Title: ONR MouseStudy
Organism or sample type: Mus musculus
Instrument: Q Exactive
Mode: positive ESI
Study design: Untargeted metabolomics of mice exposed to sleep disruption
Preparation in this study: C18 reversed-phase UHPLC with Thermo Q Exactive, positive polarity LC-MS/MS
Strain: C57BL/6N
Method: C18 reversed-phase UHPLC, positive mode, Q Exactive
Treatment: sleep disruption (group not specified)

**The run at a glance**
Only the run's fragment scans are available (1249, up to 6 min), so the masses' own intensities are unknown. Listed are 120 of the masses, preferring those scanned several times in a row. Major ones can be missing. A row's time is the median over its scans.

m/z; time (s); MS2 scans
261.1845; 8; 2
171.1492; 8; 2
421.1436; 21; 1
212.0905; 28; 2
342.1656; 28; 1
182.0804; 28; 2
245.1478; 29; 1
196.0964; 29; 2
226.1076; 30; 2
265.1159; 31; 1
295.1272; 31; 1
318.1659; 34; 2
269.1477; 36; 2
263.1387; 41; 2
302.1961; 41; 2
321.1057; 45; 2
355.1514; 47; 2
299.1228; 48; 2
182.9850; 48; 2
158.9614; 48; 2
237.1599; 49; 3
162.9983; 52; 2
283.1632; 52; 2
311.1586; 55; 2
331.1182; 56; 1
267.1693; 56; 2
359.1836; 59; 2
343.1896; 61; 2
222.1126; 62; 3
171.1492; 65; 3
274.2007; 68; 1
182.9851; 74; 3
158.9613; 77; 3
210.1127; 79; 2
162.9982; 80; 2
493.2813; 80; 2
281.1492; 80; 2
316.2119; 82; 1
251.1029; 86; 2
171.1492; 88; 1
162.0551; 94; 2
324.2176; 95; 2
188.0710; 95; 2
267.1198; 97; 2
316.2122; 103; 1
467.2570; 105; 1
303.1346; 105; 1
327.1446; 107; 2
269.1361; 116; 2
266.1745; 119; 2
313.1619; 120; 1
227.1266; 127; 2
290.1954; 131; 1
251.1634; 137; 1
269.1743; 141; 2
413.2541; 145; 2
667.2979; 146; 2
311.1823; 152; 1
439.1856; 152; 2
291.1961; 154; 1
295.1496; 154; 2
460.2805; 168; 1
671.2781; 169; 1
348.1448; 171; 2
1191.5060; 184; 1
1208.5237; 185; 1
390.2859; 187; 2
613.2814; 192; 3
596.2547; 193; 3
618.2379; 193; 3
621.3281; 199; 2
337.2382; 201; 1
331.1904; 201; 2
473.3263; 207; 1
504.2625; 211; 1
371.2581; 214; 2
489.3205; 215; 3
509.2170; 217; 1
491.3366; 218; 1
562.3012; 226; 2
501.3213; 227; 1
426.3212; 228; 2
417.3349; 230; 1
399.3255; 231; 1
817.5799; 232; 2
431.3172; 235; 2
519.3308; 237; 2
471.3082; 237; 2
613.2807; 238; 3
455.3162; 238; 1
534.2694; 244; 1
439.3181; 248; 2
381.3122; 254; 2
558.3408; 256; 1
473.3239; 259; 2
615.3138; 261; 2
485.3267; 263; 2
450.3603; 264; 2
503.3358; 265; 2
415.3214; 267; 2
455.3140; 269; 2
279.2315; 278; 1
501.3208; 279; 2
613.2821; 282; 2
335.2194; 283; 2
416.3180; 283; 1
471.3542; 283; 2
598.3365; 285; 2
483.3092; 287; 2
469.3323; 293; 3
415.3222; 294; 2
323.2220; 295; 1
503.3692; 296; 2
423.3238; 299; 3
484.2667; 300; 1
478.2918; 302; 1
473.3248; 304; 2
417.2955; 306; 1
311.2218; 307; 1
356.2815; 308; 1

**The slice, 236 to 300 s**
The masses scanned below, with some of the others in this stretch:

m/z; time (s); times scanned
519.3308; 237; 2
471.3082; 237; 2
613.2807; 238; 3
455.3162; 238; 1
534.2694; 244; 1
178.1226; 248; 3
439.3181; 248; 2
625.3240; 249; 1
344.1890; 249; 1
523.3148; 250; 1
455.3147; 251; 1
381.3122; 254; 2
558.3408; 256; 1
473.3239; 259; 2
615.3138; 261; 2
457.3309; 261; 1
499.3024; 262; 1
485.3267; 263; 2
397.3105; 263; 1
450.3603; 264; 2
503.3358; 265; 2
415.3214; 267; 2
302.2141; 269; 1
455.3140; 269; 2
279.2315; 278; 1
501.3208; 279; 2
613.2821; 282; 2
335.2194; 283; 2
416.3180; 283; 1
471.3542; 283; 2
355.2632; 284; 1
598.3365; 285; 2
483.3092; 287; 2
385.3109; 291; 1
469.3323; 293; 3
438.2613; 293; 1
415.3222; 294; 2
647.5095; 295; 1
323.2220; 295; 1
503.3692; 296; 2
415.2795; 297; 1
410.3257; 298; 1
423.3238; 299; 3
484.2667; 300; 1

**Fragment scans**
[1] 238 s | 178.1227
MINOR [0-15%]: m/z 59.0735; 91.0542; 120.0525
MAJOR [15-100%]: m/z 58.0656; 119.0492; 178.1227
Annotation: Composition C11H16NO+; not identified further. Estimated probability 1.00. Class: Benzene and substituted derivatives.
Peaks:
178.1227: C11H16NO+ precursor
119.0492: C8H7O+ loss of C3H9N
91.0542: C7H7+ loss of C4H9NO
58.0656: C3H8N+ loss of C8H8O
Possible structures for C11H16NO [M]+ (probability):
0.34 (3-formylphenyl)methyl-trimethylazanium, C[N+](C)(C)Cc1cccc(C=O)c1
0.27 (2-formylphenyl)methyl-trimethylazanium, C[N+](C)(C)Cc1ccccc1C=O
0.16 trimethyl(phenacyl)azanium, C[N+](C)(C)CC(=O)c1ccccc1
0.04 (4-formylphenyl)methyl-trimethylazanium, C[N+](C)(C)Cc1ccc(C=O)cc1
0.19 not listed

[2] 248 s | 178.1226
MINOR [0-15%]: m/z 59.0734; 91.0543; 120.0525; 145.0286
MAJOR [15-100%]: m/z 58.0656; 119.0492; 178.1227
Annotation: Composition C11H16NO+; not identified further. Estimated probability 1.00. Class: Benzene and substituted derivatives.
Peaks:
178.1227: C11H16NO+ precursor
119.0492: C8H7O+ loss of C3H9N
91.0543: C7H7+ loss of C4H9NO
58.0656: C3H8N+ loss of C8H8O
Possible structures for C11H16NO [M]+ (probability):
0.34 (3-formylphenyl)methyl-trimethylazanium, C[N+](C)(C)Cc1cccc(C=O)c1
0.27 (2-formylphenyl)methyl-trimethylazanium, C[N+](C)(C)Cc1ccccc1C=O
0.16 trimethyl(phenacyl)azanium, C[N+](C)(C)CC(=O)c1ccccc1
0.04 (4-formylphenyl)methyl-trimethylazanium, C[N+](C)(C)Cc1ccc(C=O)cc1
0.19 not listed

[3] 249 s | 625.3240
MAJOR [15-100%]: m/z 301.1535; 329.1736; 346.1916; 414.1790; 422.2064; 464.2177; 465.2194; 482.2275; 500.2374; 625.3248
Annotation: Ion C33H45N4O8+, likely [M+H]+ of C33H44N4O8; structure open. Estimated probability 0.97. Class: Tetrapyrroles and derivatives.
Peaks:
625.3248: C33H45N4O8+ precursor
500.2374: C26H34N3O7+ loss of C7H11NO
482.2275: C26H32N3O6+ loss of C7H13NO2
464.2177: C26H30N3O5+ loss of C7H15NO3
422.2064: C24H28N3O4+
414.1790: C22H26N2O6+•
346.1916: C22H24N3O+
329.1736: C20H25O4+
301.1535: C17H21N2O3+

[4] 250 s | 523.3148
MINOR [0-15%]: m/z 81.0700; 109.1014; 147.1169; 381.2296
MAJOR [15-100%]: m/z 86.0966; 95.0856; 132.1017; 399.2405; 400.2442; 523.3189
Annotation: By mass alone: 147.1169 C11H15+, 109.1014 C8H13+, 95.0856 C7H11+, 86.0966 C5H12N+, 81.0700 C6H9+. No confident formula. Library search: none.

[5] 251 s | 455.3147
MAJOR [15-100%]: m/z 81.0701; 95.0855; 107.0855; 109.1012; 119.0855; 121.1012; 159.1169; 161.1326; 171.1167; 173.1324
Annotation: Composition C29H43O4+; not identified further. Estimated probability 1.00.
Peaks:
173.1324: C13H17+
171.1167: C13H15+
161.1326: C12H17+
159.1169: C12H15+
119.0855: C9H11+
109.1012: C8H13+
107.0855: C8H11+
95.0855: C7H11+
81.0701: C6H9+

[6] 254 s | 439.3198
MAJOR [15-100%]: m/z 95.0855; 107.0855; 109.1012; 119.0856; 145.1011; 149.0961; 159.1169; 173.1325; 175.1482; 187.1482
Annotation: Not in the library, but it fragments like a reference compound (CC(=CCCC(C)C1CCC2(C)C3=CCC4C(C)(C)C(=O)CCC4(C)C3CCC12C)C(=O)O) offset by -16.0313 = -CH4. Likely C29H42O3, observed as [M+H]+. The link is tentative.
Peaks:
187.1482: C14H19+
175.1482: C13H19+
173.1325: C13H17+
159.1169: C12H15+
149.0961: C10H13O+
145.1011: C11H13+
119.0856: C9H11+
109.1012: C8H13+
107.0855: C8H11+
95.0855: C7H11+

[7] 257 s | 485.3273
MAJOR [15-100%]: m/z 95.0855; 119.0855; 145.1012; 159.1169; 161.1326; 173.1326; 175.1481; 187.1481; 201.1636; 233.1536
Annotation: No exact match. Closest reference: a known compound, C=C(C)C1CCC2(C(=O)O)CCC3(C)C(CCC4C5(C)CCC(=O)C(C)(C)C5C(O)CC43C)C12 ([M+H]+ 471.3469), shifted by +13.9793 (+O -H2). That gives C30H44O5 ([M+H]+). Reads as CH2 oxidized to a carbonyl. Treat the relationship as a lead only.
Peaks:
233.1536: C15H21O2+
201.1636: C15H21+
187.1481: C14H19+
175.1481: C13H19+
173.1326: C13H17+
161.1326: C12H17+
159.1169: C12H15+
145.1012: C11H13+
119.0855: C9H11+
95.0855: C7H11+

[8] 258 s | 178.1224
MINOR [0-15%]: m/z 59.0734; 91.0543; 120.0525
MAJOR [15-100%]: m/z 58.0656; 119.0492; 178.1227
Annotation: Composition C11H16NO+; not identified further. Estimated probability 1.00. Class: Benzene and substituted derivatives.
Peaks:
178.1227: C11H16NO+ precursor
119.0492: C8H7O+ loss of C3H9N
91.0543: C7H7+ loss of C4H9NO
58.0656: C3H8N+ loss of C8H8O
Possible structures for C11H16NO [M]+ (probability):
0.34 (3-formylphenyl)methyl-trimethylazanium, C[N+](C)(C)Cc1cccc(C=O)c1
0.27 (2-formylphenyl)methyl-trimethylazanium, C[N+](C)(C)Cc1ccccc1C=O
0.16 trimethyl(phenacyl)azanium, C[N+](C)(C)CC(=O)c1ccccc1
0.04 (4-formylphenyl)methyl-trimethylazanium, C[N+](C)(C)Cc1ccc(C=O)cc1
0.19 not listed

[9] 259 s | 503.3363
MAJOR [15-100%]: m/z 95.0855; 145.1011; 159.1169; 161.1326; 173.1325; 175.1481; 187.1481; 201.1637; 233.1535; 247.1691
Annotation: Level 3: C30H46O6 | [M+H]+ | ilexgeninA or isomer | OC1CCC2(C)C(CCC3(C)C2CC=C2C4C(C(=O)O)(CCC(C)C4(C)O)CCC23C)C1(C)C(=O)O. Belongs to Prenol lipids.
Peaks:
247.1691: C16H23O2+
201.1637: C15H21+
187.1481: C14H19+
175.1481: C13H19+
173.1325: C13H17+
161.1326: C12H17+
159.1169: C12H15+
145.1011: C11H13+
95.0855: C7H11+

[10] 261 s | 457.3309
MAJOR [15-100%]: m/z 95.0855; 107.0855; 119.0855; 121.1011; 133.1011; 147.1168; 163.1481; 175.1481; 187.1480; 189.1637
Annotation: Composition C29H45O4+; not identified further. Estimated probability 1.00.
Peaks:
189.1637: C14H21+
187.1480: C14H19+
175.1481: C13H19+
163.1481: C12H19+
147.1168: C11H15+
133.1011: C10H13+
119.0855: C9H11+
107.0855: C8H11+
95.0855: C7H11+

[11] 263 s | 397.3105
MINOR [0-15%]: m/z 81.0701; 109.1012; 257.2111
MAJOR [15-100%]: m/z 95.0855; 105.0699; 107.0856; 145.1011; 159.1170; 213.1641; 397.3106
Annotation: Composition C27H41O2+; not identified further. Estimated probability 1.00. Class: Steroids and steroid derivatives.
Peaks:
397.3106: C27H41O2+ precursor
213.1641: C16H21+ loss of C11H20O2
159.1170: C12H15+
145.1011: C11H13+
109.1012: C8H13+
107.0856: C8H11+
105.0699: C8H9+
95.0855: C7H11+
81.0701: C6H9+

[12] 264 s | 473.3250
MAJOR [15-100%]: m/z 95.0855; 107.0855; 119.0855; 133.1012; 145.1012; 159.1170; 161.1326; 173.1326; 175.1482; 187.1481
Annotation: Ion C29H45O5+, likely [M+H]+ of C29H44O5; structure open. Estimated probability 0.92.
Peaks:
187.1481: C14H19+
175.1482: C13H19+
173.1326: C13H17+
161.1326: C12H17+
159.1170: C12H15+
145.1012: C11H13+
133.1012: C10H13+
119.0855: C9H11+
107.0855: C8H11+
95.0855: C7H11+

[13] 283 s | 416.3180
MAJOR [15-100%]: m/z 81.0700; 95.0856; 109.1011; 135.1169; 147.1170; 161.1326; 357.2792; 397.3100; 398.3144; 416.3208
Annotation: Composition C26H42NO3+; not identified further. Estimated probability 0.96. Class: Steroids and steroid derivatives.
Peaks:
416.3208: C26H42NO3+ precursor
357.2792: C24H37O2+ loss of C2H5NO
161.1326: C12H17+
147.1170: C11H15+
135.1169: C10H15+
109.1011: C8H13+
95.0856: C7H11+
81.0700: C6H9+

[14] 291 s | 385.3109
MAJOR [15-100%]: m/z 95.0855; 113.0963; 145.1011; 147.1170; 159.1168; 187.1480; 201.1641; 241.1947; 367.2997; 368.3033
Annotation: Composition C26H41O2+; not identified further. Estimated probability 0.99. Class: Steroids and steroid derivatives.
Peaks:
367.2997: C26H39O+ loss of H2O
241.1947: C18H25+ loss of C8H16O2
201.1641: C15H21+ loss of C11H20O2
187.1480: C14H19+ loss of C12H22O2
159.1168: C12H15+
147.1170: C11H15+
145.1011: C11H13+
113.0963: C7H13O+
95.0855: C7H11+
Possible structures for C26H44O4 [M+H-2H2O]+ (probability):
0.42 CCC(=O)CCC(C)C1CCC2C3C(O)CC4CC(O)CCC4(C)C3CC(O)C12C
0.05 CCC(=O)CCC(C)C1CCC2C3CC(O)C4CC(O)CCC4(C)C3CC(O)C12C
0.04 CC(=O)CCC(C)C1CCC2C3C(O)CC4(C)CC(O)CCC4(C)C3CC(O)C12C
0.03 CCC(=O)CCC(C)C1CCC2C3CC(O)C4(O)CC(O)CCC4(C)C3CCC12C (in silico)
0.46 not listed

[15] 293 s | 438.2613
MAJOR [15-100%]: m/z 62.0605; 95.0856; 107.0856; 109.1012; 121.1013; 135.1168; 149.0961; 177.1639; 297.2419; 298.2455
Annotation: Lipid: LPE 15:1 (C20H40NO7P, [M+H]+).
Peaks:
297.2419: C18H33O3+ loss of C2H8NO4P
177.1639: C13H21+
149.0961: C10H13O+
135.1168: C10H15+
109.1012: C8H13+
107.0856: C8H11+
95.0856: C7H11+
62.0605: C2H8NO+

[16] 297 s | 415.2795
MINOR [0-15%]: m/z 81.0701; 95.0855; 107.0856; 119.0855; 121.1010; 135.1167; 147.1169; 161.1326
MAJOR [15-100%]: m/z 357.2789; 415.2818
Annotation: Likely ChenoDeoxyCholic acid, CC(CCC(=O)O)C1CCC2C3C(O)CC4CC(O)CCC4(C)C3CCC12C or a close isomer (C24H40O4, [M+Na]+). Estimated probability 0.85. Class: Steroids and steroid derivatives.
Peaks:
415.2818: C24H40NaO4+ precursor
161.1326: C12H17+
147.1169: C11H15+
135.1167: C10H15+
119.0855: C9H11+
107.0856: C8H11+
95.0855: C7H11+
81.0701: C6H9+

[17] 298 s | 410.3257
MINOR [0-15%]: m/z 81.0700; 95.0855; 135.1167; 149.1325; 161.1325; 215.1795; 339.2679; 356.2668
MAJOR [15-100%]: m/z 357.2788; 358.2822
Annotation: Comes out with scan 16, and together they fit one molecule, C24H40O4, as [M+Na]+ there and [M+NH4]+ here. So this ion is probably C24H44NO4+.
Peaks:
357.2788: C24H37O2+ loss of 2 H2O + NH3
339.2679: C24H35O+
215.1795: C16H23+
161.1325: C12H17+
149.1325: C11H17+
135.1167: C10H15+
95.0855: C7H11+
81.0700: C6H9+

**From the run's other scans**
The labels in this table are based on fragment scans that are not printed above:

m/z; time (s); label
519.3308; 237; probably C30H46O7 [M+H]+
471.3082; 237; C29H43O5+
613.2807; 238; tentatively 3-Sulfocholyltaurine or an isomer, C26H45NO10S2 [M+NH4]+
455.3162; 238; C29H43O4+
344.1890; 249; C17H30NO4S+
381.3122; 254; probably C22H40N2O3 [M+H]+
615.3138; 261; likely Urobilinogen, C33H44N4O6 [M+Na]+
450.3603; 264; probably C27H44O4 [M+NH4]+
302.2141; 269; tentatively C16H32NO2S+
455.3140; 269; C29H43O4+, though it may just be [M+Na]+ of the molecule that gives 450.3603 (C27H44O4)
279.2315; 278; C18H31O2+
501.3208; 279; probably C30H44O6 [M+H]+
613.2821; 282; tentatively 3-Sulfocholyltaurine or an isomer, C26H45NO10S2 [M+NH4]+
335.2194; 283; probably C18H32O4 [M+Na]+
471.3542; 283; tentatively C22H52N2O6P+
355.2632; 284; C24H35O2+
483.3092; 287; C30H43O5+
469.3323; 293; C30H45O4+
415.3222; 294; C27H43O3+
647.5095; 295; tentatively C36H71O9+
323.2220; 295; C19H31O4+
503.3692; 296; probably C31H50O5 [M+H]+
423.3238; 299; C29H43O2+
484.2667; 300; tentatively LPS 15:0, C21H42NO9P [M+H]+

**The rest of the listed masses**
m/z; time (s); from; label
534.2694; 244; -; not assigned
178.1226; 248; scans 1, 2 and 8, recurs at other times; C11H16NO+ (perhaps background, or a peak's tail)
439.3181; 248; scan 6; probably C29H42O3 [M+H]+
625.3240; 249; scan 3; probably C33H44N4O8 [M+H]+
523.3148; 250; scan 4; not assigned
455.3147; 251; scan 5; C29H43O4+
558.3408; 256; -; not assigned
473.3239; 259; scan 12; probably C29H44O5 [M+H]+
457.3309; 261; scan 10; C29H45O4+
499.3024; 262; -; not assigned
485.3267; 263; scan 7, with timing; probably [M+H-H2O]+ of the molecule that gives 503.3358 (tentatively ilexgeninA or an isomer)
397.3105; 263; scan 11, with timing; probably [M+H-2H2O]+ of the molecule that gives 450.3603 (C27H44O4)
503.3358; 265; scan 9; tentatively ilexgeninA or an isomer, C30H46O6 [M+H]+
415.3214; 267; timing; probably [M+H-H2O]+ of the molecule that gives 450.3603 (C27H44O4)
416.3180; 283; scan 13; C26H42NO3+
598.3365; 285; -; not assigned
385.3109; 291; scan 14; C26H41O2+
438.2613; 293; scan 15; LPE 15:1, C20H40NO7P [M+H]+
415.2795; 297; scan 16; likely ChenoDeoxyCholic acid or an isomer, C24H40O4 [M+Na]+
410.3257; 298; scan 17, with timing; probably [M+NH4]+ of the molecule that gives 415.2795 (likely ChenoDeoxyCholic acid or an isomer)

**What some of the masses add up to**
- At 264 s, 3 masses probably come from one molecule, C27H44O4: 450.3603 [M+NH4]+, 415.3214 [M+H-H2O]+ and 397.3105 [M+H-2H2O]+.
- At 265 s, 2 masses probably come from one molecule, tentatively ilexgeninA or an isomer (C30H46O6): 503.3358 [M+H]+ and 485.3267 [M+H-H2O]+.
- At 297 s, 2 masses probably come from one molecule, likely ChenoDeoxyCholic acid or an isomer (C24H40O4): 415.2795 [M+Na]+ and 410.3257 [M+NH4]+.